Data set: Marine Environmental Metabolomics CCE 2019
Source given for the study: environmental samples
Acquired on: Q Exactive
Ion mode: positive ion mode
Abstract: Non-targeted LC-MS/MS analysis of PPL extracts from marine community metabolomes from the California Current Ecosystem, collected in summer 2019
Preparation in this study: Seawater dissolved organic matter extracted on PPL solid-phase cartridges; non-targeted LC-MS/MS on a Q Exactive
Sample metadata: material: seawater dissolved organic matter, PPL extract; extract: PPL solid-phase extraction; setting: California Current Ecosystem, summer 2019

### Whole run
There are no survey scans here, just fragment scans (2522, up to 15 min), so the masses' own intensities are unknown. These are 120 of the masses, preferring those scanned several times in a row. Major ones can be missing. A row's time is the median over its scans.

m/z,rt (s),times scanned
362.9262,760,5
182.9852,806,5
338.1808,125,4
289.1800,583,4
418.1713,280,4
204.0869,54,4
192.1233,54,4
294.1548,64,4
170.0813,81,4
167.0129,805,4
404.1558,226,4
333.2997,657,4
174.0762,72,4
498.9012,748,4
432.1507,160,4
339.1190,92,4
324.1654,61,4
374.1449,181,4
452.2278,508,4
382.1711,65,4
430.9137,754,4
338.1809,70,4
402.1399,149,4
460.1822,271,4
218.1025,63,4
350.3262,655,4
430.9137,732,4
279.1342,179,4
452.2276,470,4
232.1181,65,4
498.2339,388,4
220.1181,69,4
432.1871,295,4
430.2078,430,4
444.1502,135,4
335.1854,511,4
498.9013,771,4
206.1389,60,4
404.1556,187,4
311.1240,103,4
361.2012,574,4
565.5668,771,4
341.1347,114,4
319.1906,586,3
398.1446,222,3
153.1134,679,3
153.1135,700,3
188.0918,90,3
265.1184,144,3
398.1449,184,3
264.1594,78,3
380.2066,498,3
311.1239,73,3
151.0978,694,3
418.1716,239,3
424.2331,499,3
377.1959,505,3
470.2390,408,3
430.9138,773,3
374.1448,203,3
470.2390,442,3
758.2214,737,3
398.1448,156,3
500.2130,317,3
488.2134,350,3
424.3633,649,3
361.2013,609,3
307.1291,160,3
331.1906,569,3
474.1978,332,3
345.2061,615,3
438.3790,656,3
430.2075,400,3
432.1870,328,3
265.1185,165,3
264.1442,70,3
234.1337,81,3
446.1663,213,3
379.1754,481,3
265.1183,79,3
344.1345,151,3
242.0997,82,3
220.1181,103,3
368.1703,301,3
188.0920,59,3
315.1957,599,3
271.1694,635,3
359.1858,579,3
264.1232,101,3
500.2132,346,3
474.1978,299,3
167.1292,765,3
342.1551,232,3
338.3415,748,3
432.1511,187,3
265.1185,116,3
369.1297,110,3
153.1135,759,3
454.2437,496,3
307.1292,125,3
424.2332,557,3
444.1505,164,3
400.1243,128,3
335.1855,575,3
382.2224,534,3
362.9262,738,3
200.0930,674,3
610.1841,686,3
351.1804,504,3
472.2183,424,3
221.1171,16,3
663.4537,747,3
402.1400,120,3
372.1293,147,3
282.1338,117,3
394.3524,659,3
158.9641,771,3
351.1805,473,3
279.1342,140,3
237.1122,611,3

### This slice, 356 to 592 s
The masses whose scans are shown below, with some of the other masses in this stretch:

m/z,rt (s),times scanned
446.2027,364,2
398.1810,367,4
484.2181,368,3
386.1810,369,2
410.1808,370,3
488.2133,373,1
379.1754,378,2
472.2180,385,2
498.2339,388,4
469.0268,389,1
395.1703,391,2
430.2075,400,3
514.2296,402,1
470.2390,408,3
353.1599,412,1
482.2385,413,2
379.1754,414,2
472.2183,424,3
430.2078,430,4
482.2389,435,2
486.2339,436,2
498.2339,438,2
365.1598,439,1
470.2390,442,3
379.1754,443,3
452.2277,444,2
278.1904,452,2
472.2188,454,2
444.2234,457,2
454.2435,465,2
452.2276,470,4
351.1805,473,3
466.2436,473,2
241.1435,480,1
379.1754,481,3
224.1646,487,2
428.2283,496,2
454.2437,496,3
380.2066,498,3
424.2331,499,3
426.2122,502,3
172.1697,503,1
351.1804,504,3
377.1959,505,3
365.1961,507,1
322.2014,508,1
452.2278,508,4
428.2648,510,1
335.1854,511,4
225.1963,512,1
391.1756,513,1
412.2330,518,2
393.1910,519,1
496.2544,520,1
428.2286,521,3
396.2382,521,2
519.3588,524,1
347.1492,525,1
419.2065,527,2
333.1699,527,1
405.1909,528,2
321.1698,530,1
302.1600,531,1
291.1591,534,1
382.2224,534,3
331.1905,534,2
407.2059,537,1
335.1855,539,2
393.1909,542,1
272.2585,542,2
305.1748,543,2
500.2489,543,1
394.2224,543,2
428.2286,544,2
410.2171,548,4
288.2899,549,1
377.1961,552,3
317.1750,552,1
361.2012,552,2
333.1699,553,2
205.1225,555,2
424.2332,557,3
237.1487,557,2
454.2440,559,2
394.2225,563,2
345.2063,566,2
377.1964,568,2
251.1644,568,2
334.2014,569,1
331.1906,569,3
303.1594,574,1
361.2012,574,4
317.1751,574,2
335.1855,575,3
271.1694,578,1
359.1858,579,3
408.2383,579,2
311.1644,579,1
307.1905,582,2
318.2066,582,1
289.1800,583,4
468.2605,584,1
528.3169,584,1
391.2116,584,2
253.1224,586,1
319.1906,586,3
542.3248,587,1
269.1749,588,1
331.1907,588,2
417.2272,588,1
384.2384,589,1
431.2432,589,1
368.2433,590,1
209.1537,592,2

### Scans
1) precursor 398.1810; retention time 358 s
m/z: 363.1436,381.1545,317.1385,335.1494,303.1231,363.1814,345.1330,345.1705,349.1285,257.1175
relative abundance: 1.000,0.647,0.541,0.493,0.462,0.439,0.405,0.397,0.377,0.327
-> Likely formula C19H24O8 ([M+NH4]+, ion C19H28NO8+).
Peak formulas, by exact mass: m/z 257.1175 C16H17O3+; m/z 303.1231 C17H19O5+; m/z 335.1494 C18H23O6+ loss of CH5NO2; m/z 349.1285 C18H21O7+

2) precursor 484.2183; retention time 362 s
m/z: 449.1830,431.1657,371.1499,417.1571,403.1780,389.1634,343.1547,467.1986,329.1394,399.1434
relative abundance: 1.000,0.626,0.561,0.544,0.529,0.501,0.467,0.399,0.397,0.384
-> Ion formula C23H34NO10+; adduct and structure open. This scan alone may not settle the call.
Peak formulas, by exact mass: m/z 343.1547 C20H23O5+; m/z 371.1499 C21H23O6+; m/z 403.1780 C22H27O7+; m/z 417.1571 C22H25O8+; m/z 449.1830 C23H29O9+ loss of H2O + NH3

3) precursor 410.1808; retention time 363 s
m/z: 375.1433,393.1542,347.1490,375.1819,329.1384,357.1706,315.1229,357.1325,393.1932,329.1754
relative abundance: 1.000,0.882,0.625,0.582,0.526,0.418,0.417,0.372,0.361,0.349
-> Likely formula C20H24O8 ([M+NH4]+, ion C20H28NO8+).

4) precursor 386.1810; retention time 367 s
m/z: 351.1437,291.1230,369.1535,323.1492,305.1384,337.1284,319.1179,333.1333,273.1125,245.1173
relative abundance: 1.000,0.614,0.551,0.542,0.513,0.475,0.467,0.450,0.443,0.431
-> Likely formula C18H24O8 ([M+NH4]+, ion C18H28NO8+).
Peak formulas, by exact mass: m/z 245.1173 C15H17O3+; m/z 273.1125 C16H17O4+; m/z 291.1230 C16H19O5+; m/z 319.1179 C17H19O6+; m/z 323.1492 C17H23O6+ loss of CH5NO2; m/z 337.1284 C17H21O7+

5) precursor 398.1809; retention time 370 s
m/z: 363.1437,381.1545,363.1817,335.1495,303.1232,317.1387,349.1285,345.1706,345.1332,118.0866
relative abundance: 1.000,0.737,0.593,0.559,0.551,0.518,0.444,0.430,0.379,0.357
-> Ion formula C19H28NO8+; adduct and structure open.
Peak formulas, by exact mass: m/z 303.1232 C17H19O5+; m/z 317.1387 C18H21O5+; m/z 335.1495 C18H23O6+ loss of CH5NO2; m/z 349.1285 C18H21O7+

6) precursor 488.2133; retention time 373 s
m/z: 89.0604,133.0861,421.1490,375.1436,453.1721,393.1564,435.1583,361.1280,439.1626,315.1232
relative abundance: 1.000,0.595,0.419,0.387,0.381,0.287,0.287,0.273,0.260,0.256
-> Likely formula C22H30O11 ([M+NH4]+, ion C22H34NO11+).
Peak formulas, by exact mass: m/z 89.0604 C4H9O2+; m/z 133.0861 C6H13O3+; m/z 393.1564 C20H25O8+; m/z 439.1626 C21H27O10+

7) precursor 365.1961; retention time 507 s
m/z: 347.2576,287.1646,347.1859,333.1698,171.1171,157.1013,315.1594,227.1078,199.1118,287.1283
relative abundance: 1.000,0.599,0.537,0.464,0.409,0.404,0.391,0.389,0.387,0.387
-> Likely formula C20H28O6 ([M+H]+, ion C20H29O6+).
Peak formulas, by exact mass: m/z 157.1013 C12H13+; m/z 171.1171 C13H15+ loss of C7H14O6; m/z 199.1118 C14H15O+ loss of C6H14O5; m/z 287.1283 C17H19O4+; m/z 287.1646 C18H23O3+ loss of C2H6O3; m/z 315.1594 C19H23O4+; m/z 347.1859 C20H27O5+ loss of H2O

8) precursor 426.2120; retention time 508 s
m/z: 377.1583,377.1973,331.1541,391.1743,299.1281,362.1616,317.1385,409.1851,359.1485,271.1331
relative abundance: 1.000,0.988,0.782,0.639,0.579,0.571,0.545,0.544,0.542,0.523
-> Ion formula C21H32NO8+; adduct and structure open.

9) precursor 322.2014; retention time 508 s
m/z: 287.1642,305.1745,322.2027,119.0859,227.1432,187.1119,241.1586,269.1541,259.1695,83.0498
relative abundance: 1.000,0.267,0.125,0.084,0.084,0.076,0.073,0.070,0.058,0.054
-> Likely formula C18H24O4 ([M+NH4]+, ion C18H28NO4+).

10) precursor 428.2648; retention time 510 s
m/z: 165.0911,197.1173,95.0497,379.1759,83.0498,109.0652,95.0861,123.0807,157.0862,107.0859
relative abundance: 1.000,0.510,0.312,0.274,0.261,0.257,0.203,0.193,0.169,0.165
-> Likely formula C22H37NO7 ([M+H]+, ion C22H38NO7+).
Peak formulas, by exact mass: m/z 83.0498 C5H7O+; m/z 95.0497 C6H7O+; m/z 95.0861 C7H11+; m/z 107.0859 C8H11+; m/z 109.0652 C7H9O+; m/z 123.0807 C8H11O+; m/z 157.0862 C8H13O3+; m/z 165.0911 C10H13O2+; m/z 197.1173 C11H17O3+

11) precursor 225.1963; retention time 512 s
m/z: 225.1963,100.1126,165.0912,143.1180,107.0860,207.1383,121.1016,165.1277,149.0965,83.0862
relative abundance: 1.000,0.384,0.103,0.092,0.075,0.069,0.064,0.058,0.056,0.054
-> [M+H]+ of C13H24N2O; best candidate, uncertain: Dicyclohexylurea, O=C(NC1CCCCC1)NC1CCCCC1.
Chance of each structure for C13H24N2O [M+H]+: Dicyclohexylurea, O=C(NC1CCCCC1)NC1CCCCC1 0.70; other 0.30
Peak formulas, by exact mass: m/z 83.0862 C6H11+ loss of C7H14N2O; m/z 100.1126 C6H14N+ loss of C7H11NO; m/z 107.0860 C8H11+ loss of C5H14N2O; m/z 121.1016 C9H13+ loss of C4H12N2O; m/z 143.1180 C7H15N2O+ loss of C6H10; m/z 165.1277 C11H17O+ loss of C2H8N2; m/z 225.1963 precursor

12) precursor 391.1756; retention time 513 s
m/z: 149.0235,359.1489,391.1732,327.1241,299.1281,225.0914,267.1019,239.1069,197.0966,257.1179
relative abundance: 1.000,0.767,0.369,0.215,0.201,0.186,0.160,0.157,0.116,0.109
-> Likely formula C21H26O7 ([M+H]+, ion C21H27O7+).
Peak formulas, by exact mass: m/z 149.0235 C8H5O3+; m/z 197.0966 C14H13O+ loss of C7H14O6; m/z 225.0914 C15H13O2+ loss of C6H14O5; m/z 239.1069 C16H15O2+ loss of C5H12O5; m/z 257.1179 C16H17O3+ loss of C5H10O4; m/z 299.1281 C18H19O4+ loss of C3H8O3; m/z 327.1241 C19H19O5+; m/z 391.1732 precursor

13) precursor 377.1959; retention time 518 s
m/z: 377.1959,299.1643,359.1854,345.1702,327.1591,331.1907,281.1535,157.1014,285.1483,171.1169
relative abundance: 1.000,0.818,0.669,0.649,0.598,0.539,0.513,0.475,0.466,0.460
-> Likely formula C21H28O6 ([M+H]+, ion C21H29O6+).
Peak formulas, by exact mass: m/z 157.1014 C12H13+; m/z 171.1169 C13H15+; m/z 331.1907 C20H27O4+ loss of CH2O2; m/z 345.1702 C20H25O5+ loss of CH4O; m/z 377.1959 precursor

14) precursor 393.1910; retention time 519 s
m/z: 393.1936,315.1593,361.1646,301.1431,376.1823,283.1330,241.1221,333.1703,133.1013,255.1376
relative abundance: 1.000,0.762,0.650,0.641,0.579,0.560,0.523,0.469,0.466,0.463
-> Likely formula C21H28O7 ([M+H]+, ion C21H29O7+).
Peak formulas, by exact mass: m/z 133.1013 C10H13+; m/z 315.1593 C19H23O4+ loss of C2H6O3; m/z 333.1703 C19H25O5+ loss of C2H4O2; m/z 393.1936 precursor

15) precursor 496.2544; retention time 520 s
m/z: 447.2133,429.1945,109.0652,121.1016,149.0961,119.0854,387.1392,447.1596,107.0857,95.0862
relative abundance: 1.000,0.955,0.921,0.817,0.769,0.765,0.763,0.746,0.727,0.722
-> Likely formula C25H34O9 ([M+NH4]+, ion C25H38NO9+).
Peak formulas, by exact mass: m/z 95.0862 C7H11+; m/z 107.0857 C8H11+; m/z 109.0652 C7H9O+; m/z 119.0854 C9H11+; m/z 121.1016 C9H13+; m/z 149.0961 C10H13O+

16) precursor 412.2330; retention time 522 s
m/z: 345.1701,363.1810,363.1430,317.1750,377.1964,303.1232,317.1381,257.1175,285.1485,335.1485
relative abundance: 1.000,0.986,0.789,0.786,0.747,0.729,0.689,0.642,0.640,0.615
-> Likely formula C21H30O7 ([M+NH4]+, ion C21H34NO7+).

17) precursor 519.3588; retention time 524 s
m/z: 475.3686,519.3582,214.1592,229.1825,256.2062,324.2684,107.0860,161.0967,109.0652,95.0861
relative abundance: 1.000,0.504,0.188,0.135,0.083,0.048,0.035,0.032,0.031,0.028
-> Best ion formula, uncertain: C33H47N2O3+.
Peak formulas, by exact mass: m/z 214.1592 C15H20N+; m/z 229.1825 C16H23N+•; m/z 256.2062 C18H26N+; m/z 475.3686 C32H47N2O+ loss of CO2; m/z 519.3582 precursor

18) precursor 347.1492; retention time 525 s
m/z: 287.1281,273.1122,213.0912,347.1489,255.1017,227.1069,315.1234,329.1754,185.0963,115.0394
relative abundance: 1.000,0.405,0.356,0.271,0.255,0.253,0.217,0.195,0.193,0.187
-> Best ion formula, uncertain: C19H23O6+.
Peak formulas, by exact mass: m/z 115.0394 C5H7O3+; m/z 185.0963 C13H13O+ loss of C6H10O5; m/z 213.0912 C14H13O2+ loss of C5H10O4; m/z 227.1069 C15H15O2+ loss of C4H8O4; m/z 255.1017 C16H15O3+ loss of C3H8O3; m/z 287.1281 C17H19O4+ loss of C2H4O2; m/z 315.1234 C18H19O5+ loss of CH4O; m/z 347.1489 precursor

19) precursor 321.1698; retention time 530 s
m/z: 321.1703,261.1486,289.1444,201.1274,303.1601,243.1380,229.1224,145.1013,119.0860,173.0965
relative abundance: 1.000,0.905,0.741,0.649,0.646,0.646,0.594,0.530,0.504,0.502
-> Likely formula C18H24O5 ([M+H]+, ion C18H25O5+).
Peak formulas, by exact mass: m/z 119.0860 C9H11+; m/z 145.1013 C11H13+ loss of C7H12O5; m/z 201.1274 C14H17O+ loss of C4H8O4; m/z 229.1224 C15H17O2+ loss of C3H8O3; m/z 289.1444 C17H21O4+ loss of CH4O; m/z 303.1601 C18H23O4+ loss of H2O; m/z 321.1703 precursor

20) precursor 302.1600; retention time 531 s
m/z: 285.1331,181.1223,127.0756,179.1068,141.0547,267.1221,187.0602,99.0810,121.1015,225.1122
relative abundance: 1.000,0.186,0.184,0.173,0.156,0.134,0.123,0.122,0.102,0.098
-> Likely formula C14H20O6 ([M+NH4]+, ion C14H24NO6+).

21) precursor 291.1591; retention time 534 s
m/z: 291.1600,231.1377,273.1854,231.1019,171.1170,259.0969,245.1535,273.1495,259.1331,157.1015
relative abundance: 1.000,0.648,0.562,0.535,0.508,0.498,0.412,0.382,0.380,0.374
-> Ion formula C17H23O4+; adduct and structure open.
Peak formulas, by exact mass: m/z 157.1015 C12H13+ loss of C5H10O4; m/z 171.1170 C13H15+ loss of C4H8O4; m/z 231.1019 C14H15O3+ loss of C3H8O; m/z 259.1331 C16H19O3+ loss of CH4O; m/z 273.1495 C17H21O3+ loss of H2O; m/z 291.1600 precursor

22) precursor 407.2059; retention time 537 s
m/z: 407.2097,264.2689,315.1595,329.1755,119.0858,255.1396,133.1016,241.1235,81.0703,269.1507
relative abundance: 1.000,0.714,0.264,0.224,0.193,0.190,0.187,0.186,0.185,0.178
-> Likely formula C22H30O7 ([M+H]+, ion C22H31O7+). This scan alone may not settle the call.
Peak formulas, by exact mass: m/z 81.0703 C6H9+; m/z 119.0858 C9H11+; m/z 133.1016 C10H13+; m/z 241.1235 C16H17O2+ loss of C6H14O5; m/z 255.1396 C17H19O2+ loss of C5H12O5; m/z 315.1595 C19H23O4+ loss of C3H8O3; m/z 329.1755 C20H25O4+ loss of C2H6O3; m/z 407.2097 precursor

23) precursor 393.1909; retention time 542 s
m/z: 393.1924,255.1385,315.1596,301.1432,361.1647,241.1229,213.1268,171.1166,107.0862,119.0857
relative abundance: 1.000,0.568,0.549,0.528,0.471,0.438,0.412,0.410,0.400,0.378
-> Likely formula C21H28O7 ([M+H]+, ion C21H29O7+).
Peak formulas, by exact mass: m/z 107.0862 C8H11+; m/z 119.0857 C9H11+; m/z 241.1229 C16H17O2+ loss of C5H12O5; m/z 255.1385 C17H19O2+ loss of C4H10O5; m/z 315.1596 C19H23O4+ loss of C2H6O3; m/z 393.1924 precursor

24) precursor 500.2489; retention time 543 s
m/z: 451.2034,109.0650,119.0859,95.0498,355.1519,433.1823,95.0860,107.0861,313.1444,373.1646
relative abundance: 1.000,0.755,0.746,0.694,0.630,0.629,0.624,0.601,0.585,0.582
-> Likely formula C24H34O10 ([M+NH4]+, ion C24H38NO10+).
Peak formulas, by exact mass: m/z 95.0498 C6H7O+; m/z 95.0860 C7H11+; m/z 107.0861 C8H11+; m/z 109.0650 C7H9O+; m/z 119.0859 C9H11+

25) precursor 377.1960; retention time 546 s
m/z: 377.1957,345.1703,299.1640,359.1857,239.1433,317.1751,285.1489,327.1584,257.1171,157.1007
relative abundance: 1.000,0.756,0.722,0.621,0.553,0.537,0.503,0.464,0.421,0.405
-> Likely formula C21H28O6 ([M+H]+, ion C21H29O6+).
Peak formulas, by exact mass: m/z 239.1433 C17H19O+ loss of C4H10O5; m/z 285.1489 C18H21O3+ loss of C3H8O3; m/z 317.1751 C19H25O4+ loss of C2H4O2; m/z 345.1703 C20H25O5+ loss of CH4O; m/z 359.1857 C21H27O5+ loss of H2O; m/z 377.1957 precursor

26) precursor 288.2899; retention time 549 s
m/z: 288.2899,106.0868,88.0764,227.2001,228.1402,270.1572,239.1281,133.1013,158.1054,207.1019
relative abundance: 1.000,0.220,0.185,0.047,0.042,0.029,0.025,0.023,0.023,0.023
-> Ion formula C17H38NO2+; adduct and structure open.
Peak formulas, by exact mass: m/z 88.0764 C4H10NO+; m/z 106.0868 C4H12NO2+ loss of C13H26; m/z 288.2899 precursor

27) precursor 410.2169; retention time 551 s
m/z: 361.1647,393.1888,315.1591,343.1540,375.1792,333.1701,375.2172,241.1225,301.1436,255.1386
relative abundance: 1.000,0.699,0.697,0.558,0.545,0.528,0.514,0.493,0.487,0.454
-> Likely formula C21H28O7 ([M+NH4]+, ion C21H32NO7+).
Peak formulas, by exact mass: m/z 301.1436 C18H21O4+; m/z 333.1701 C19H25O5+ loss of C2H7NO2

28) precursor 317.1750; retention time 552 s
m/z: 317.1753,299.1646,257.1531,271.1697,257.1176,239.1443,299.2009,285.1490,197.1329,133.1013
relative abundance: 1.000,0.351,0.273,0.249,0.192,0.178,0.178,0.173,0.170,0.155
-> Likely formula C19H24O4 ([M+H]+, ion C19H25O4+).
Peak formulas, by exact mass: m/z 133.1013 C10H13+ loss of C9H12O4; m/z 197.1329 C15H17+ loss of C4H8O4; m/z 239.1443 C17H19O+ loss of C2H6O3; m/z 257.1176 C16H17O3+ loss of C3H8O; m/z 271.1697 C18H23O2+ loss of CH2O2; m/z 285.1490 C18H21O3+ loss of CH4O; m/z 299.1646 C19H23O3+ loss of H2O; m/z 317.1753 precursor

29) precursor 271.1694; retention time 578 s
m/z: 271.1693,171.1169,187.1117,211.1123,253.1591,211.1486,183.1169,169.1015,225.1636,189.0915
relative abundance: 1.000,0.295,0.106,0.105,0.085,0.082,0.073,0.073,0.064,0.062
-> Ion formula C18H23O2+; adduct and structure open.
Peak formulas, by exact mass: m/z 169.1015 C13H13+ loss of C5H10O2; m/z 171.1169 C13H15+ loss of C5H8O2; m/z 183.1169 C14H15+ loss of C4H8O2; m/z 187.1117 C13H15O+ loss of C5H8O; m/z 189.0915 C12H13O2+ loss of C6H10; m/z 211.1123 C15H15O+ loss of C3H8O; m/z 211.1486 C16H19+ loss of C2H4O2; m/z 253.1591 C18H21O+ loss of H2O; m/z 271.1693 precursor

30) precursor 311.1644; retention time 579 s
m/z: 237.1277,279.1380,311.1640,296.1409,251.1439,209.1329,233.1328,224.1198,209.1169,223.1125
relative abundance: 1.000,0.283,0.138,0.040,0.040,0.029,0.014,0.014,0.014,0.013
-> Ion formula C20H23O3+; adduct and structure open.
Peak formulas, by exact mass: m/z 237.1277 C17H17O+ loss of C3H6O2; m/z 311.1640 precursor

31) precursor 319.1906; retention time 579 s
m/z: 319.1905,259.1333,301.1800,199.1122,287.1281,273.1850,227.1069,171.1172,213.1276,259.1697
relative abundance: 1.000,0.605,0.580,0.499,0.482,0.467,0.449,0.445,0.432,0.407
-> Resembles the [M+H]+ spectrum of Damsin (C=C1C(=O)OC2C1CCC(C)C1CCC(=O)C12C, m/z 249.1485); the precursor differs by +C4H6O. Likely C19H26O4, observed as [M+H]+. The link is tentative.
Peak formulas, by exact mass: m/z 171.1172 C13H15+ loss of C6H12O4; m/z 199.1122 C14H15O+ loss of C5H12O3; m/z 213.1276 C15H17O+ loss of C4H10O3; m/z 259.1333 C16H19O3+ loss of C3H8O; m/z 259.1697 C17H23O2+ loss of C2H4O2; m/z 301.1800 C19H25O3+ loss of H2O; m/z 319.1905 precursor

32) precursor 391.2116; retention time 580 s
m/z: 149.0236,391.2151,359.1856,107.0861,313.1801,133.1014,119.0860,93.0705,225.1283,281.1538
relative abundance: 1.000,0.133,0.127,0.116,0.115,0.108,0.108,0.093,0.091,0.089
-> Ion formula C22H31O6+; adduct and structure open.
Peak formulas, by exact mass: m/z 93.0705 C7H9+; m/z 107.0861 C8H11+; m/z 119.0860 C9H11+; m/z 133.1014 C10H13+; m/z 149.0236 C8H5O3+; m/z 225.1283 C16H17O+ loss of C6H14O5; m/z 281.1538 C19H21O2+; m/z 313.1801 C20H25O3+ loss of C2H6O3; m/z 359.1856 C21H27O5+ loss of CH4O; m/z 391.2151 precursor

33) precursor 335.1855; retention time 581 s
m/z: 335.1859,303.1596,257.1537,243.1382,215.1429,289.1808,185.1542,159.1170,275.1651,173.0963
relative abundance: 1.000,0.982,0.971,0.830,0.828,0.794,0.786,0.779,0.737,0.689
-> Ion formula C19H27O5+; adduct and structure open.
Peak formulas, by exact mass: m/z 159.1170 C12H15+ loss of C7H12O5; m/z 185.1542 C11H21O2+ loss of C8H6O3; m/z 243.1382 C16H19O2+ loss of C3H8O3; m/z 275.1651 C17H23O3+ loss of C2H4O2; m/z 289.1808 C18H25O3+ loss of CH2O2; m/z 303.1596 C18H23O4+ loss of CH4O; m/z 335.1859 precursor

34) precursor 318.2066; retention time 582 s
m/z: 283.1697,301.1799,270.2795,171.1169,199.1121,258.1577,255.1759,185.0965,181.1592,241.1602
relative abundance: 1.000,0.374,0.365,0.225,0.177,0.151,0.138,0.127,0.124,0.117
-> Likely formula C19H24O3 ([M+NH4]+, ion C19H28NO3+).
Peak formulas, by exact mass: m/z 171.1169 C13H15+ loss of C6H13NO3; m/z 181.1592 C12H21O+ loss of C7H7NO2; m/z 185.0965 C13H13O+ loss of C6H15NO2; m/z 199.1121 C14H15O+ loss of C5H13NO2; m/z 241.1602 C17H21O+ loss of C2H7NO2; m/z 255.1759 C18H23O+ loss of CH5NO2; m/z 283.1697 C19H23O2+ loss of H2O + NH3

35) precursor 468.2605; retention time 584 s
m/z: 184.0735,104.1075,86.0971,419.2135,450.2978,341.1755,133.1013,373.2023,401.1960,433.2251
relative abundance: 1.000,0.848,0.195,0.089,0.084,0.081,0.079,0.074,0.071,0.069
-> Tentative formulas, best first: C24H38NO8+, score 0.20. Fragments with one fitting formula: 133.1013 C10H13+, 104.1075 C5H14NO+, 86.0971 C5H12N+. Commonly read as 104.1075 (choline), though other structures fit.

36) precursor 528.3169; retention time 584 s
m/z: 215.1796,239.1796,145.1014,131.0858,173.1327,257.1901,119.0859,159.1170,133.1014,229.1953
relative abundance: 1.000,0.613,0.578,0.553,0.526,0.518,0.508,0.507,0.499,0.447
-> Best ion formula, uncertain: C27H46NO9+.
Peak formulas, by exact mass: m/z 119.0859 C9H11+; m/z 131.0858 C10H11+; m/z 133.1014 C10H13+; m/z 145.1014 C11H13+; m/z 159.1170 C12H15+; m/z 173.1327 C13H17+; m/z 215.1796 C16H23+; m/z 229.1953 C17H25+; m/z 239.1796 C18H23+; m/z 257.1901 C18H25O+

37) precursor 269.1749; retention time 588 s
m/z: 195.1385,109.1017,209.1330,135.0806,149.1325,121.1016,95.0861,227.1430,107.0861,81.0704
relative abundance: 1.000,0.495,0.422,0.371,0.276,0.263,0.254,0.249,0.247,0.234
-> Likely formula C15H24O4 ([M+H]+, ion C15H25O4+).
Peak formulas, by exact mass: m/z 81.0704 C6H9+ loss of C9H16O4; m/z 95.0861 C7H11+ loss of C8H14O4; m/z 107.0861 C8H11+ loss of C7H14O4; m/z 109.1017 C8H13+ loss of C7H12O4; m/z 121.1016 C9H13+ loss of C6H12O4; m/z 135.0806 C9H11O+ loss of C6H14O3; m/z 149.1325 C11H17+ loss of C4H8O4; m/z 195.1385 C12H19O2+ loss of C3H6O2

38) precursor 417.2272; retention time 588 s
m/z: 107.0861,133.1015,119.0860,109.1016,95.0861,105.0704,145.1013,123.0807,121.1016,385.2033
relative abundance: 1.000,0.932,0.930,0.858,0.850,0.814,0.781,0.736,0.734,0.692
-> Best ion formula, uncertain: C25H29N4O2+.
Peak formulas, by exact mass: m/z 95.0861 C7H11+; m/z 105.0704 C8H9+; m/z 107.0861 C8H11+; m/z 109.1016 C8H13+; m/z 119.0860 C9H11+; m/z 121.1016 C9H13+; m/z 123.0807 C8H11O+; m/z 133.1015 C10H13+; m/z 145.1013 C11H13+; m/z 385.2033 C24H25N4O+ loss of CH4O

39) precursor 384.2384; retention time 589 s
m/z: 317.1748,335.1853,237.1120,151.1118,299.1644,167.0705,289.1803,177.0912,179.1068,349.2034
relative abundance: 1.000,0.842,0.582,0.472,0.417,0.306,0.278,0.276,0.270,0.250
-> Likely formula C20H30O6 ([M+NH4]+, ion C20H34NO6+).
Peak formulas, by exact mass: m/z 151.1118 C10H15O+; m/z 167.0705 C9H11O3+; m/z 177.0912 C11H13O2+; m/z 179.1068 C11H15O2+; m/z 289.1803 C18H25O3+; m/z 299.1644 C19H23O3+; m/z 349.2034 C20H29O5+ loss of H2O + NH3

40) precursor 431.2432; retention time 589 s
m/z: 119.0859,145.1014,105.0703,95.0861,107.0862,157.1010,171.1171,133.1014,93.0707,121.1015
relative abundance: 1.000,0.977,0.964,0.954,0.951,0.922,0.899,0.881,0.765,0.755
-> Likely formula C25H34O6 ([M+H]+, ion C25H35O6+).
Peak formulas, by exact mass: m/z 93.0707 C7H9+; m/z 95.0861 C7H11+; m/z 105.0703 C8H9+; m/z 107.0862 C8H11+; m/z 119.0859 C9H11+; m/z 121.1015 C9H13+; m/z 133.1014 C10H13+; m/z 145.1014 C11H13+; m/z 157.1010 C12H13+; m/z 171.1171 C13H15+

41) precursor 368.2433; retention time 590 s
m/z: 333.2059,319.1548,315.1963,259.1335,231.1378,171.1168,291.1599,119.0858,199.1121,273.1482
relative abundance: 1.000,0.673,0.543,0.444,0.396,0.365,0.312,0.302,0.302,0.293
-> Likely formula C20H30O5 ([M+NH4]+, ion C20H34NO5+).
Peak formulas, by exact mass: m/z 119.0858 C9H11+; m/z 171.1168 C13H15+; m/z 199.1121 C14H15O+; m/z 291.1599 C17H23O4+; m/z 315.1963 C20H27O3+ loss of 2 H2O + NH3

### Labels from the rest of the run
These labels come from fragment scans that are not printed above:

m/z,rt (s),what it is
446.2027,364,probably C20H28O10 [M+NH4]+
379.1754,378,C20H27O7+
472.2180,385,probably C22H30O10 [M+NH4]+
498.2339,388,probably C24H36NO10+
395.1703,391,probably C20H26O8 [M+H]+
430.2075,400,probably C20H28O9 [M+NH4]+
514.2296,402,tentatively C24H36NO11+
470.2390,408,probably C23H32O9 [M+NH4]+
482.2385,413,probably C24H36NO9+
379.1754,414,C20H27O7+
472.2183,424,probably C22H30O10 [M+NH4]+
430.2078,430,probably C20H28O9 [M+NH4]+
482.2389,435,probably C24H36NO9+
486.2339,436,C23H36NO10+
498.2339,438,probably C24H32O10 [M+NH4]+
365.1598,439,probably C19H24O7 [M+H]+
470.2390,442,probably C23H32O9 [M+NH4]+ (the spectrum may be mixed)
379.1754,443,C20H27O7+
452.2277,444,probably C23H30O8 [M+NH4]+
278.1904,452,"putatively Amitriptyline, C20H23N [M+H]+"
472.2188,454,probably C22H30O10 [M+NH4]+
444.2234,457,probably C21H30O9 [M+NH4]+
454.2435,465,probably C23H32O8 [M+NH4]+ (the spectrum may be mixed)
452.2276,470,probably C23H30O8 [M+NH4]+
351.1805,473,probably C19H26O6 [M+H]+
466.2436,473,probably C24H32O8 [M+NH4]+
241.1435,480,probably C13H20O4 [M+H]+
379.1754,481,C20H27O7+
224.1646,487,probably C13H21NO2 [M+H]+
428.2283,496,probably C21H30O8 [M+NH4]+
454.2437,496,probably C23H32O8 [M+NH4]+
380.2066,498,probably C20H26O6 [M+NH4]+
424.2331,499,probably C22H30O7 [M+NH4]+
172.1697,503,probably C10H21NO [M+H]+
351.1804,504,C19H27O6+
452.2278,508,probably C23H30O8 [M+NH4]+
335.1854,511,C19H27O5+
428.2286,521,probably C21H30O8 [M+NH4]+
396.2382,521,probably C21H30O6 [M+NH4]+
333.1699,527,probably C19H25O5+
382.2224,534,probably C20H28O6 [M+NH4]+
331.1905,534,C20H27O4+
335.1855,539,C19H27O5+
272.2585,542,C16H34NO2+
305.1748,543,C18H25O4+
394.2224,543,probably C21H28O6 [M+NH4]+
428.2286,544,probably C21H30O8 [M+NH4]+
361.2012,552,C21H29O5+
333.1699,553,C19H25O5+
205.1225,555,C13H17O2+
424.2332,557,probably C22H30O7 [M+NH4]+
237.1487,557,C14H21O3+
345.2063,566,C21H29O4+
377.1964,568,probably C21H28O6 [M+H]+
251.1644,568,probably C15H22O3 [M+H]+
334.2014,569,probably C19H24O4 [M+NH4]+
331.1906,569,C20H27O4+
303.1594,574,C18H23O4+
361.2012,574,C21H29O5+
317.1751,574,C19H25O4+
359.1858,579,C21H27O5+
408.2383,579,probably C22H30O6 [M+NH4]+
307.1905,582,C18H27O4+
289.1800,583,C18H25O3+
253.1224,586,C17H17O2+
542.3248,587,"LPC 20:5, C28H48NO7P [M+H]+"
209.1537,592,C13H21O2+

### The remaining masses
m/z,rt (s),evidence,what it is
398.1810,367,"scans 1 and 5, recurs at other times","probably C19H24O8 [M+NH4]+ (perhaps background, or a peak's tail)"
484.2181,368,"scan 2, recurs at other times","probably C23H34NO10+ (perhaps background, or a peak's tail)"
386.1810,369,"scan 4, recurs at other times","probably C18H24O8 [M+NH4]+ (perhaps background, or a peak's tail)"
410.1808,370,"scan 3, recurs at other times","probably C20H24O8 [M+NH4]+ (perhaps background, or a peak's tail)"
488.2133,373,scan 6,probably C22H30O11 [M+NH4]+
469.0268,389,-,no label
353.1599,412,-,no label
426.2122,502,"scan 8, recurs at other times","probably C21H32NO8+ (perhaps background, or a peak's tail)"
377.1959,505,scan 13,probably C21H28O6 [M+H]+
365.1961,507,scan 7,probably C20H28O6 [M+H]+
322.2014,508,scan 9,probably C18H24O4 [M+NH4]+
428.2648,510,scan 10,probably C22H37NO7 [M+H]+
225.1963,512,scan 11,"tentatively Dicyclohexylurea, C13H24N2O [M+H]+, usually a lab contaminant"
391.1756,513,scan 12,probably C21H26O7 [M+H]+
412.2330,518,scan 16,probably C21H30O7 [M+NH4]+
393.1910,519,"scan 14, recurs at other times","probably C21H28O7 [M+H]+ (perhaps background, or a peak's tail)"
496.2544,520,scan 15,probably C25H34O9 [M+NH4]+
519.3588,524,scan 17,tentatively C33H47N2O3+
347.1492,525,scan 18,tentatively C19H23O6+
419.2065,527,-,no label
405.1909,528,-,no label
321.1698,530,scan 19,probably C18H24O5 [M+H]+
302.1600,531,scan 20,probably C14H20O6 [M+NH4]+
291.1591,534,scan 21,C17H23O4+
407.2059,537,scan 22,probably C22H30O7 [M+H]+
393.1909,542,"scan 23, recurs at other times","probably C21H28O7 [M+H]+ (perhaps background, or a peak's tail)"
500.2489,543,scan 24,probably C24H34O10 [M+NH4]+
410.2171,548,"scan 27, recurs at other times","probably C21H28O7 [M+NH4]+ (perhaps background, or a peak's tail)"
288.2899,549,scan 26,C17H38NO2+
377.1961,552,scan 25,probably C21H28O6 [M+H]+
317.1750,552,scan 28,probably C19H24O4 [M+H]+
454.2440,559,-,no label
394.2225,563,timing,probably [M+NH4]+ of the molecule that gives 377.1964 (C21H28O6)
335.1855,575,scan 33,C19H27O5+
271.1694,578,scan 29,C18H23O2+
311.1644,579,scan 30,C20H23O3+
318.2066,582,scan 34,probably C19H24O3 [M+NH4]+
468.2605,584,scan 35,no label
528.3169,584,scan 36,tentatively C27H46NO9+
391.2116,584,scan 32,C22H31O6+
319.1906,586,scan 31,probably C19H26O4 [M+H]+
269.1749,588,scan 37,probably C15H24O4 [M+H]+
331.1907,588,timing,probably [M+H-2H2O]+ of the molecule that gives 384.2384 (C20H30O6)
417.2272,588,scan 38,tentatively C25H29N4O2+
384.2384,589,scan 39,probably C20H30O6 [M+NH4]+
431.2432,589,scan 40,probably C25H34O6 [M+H]+
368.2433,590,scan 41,probably C20H30O5 [M+NH4]+

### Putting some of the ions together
- At 568 s, 2 masses probably come from one molecule, C21H28O6: 377.1964 [M+H]+ and 394.2225 [M+NH4]+.
- At 589 s, 2 masses probably come from one molecule, C20H30O6: 384.2384 [M+NH4]+ and 331.1907 [M+H-2H2O]+.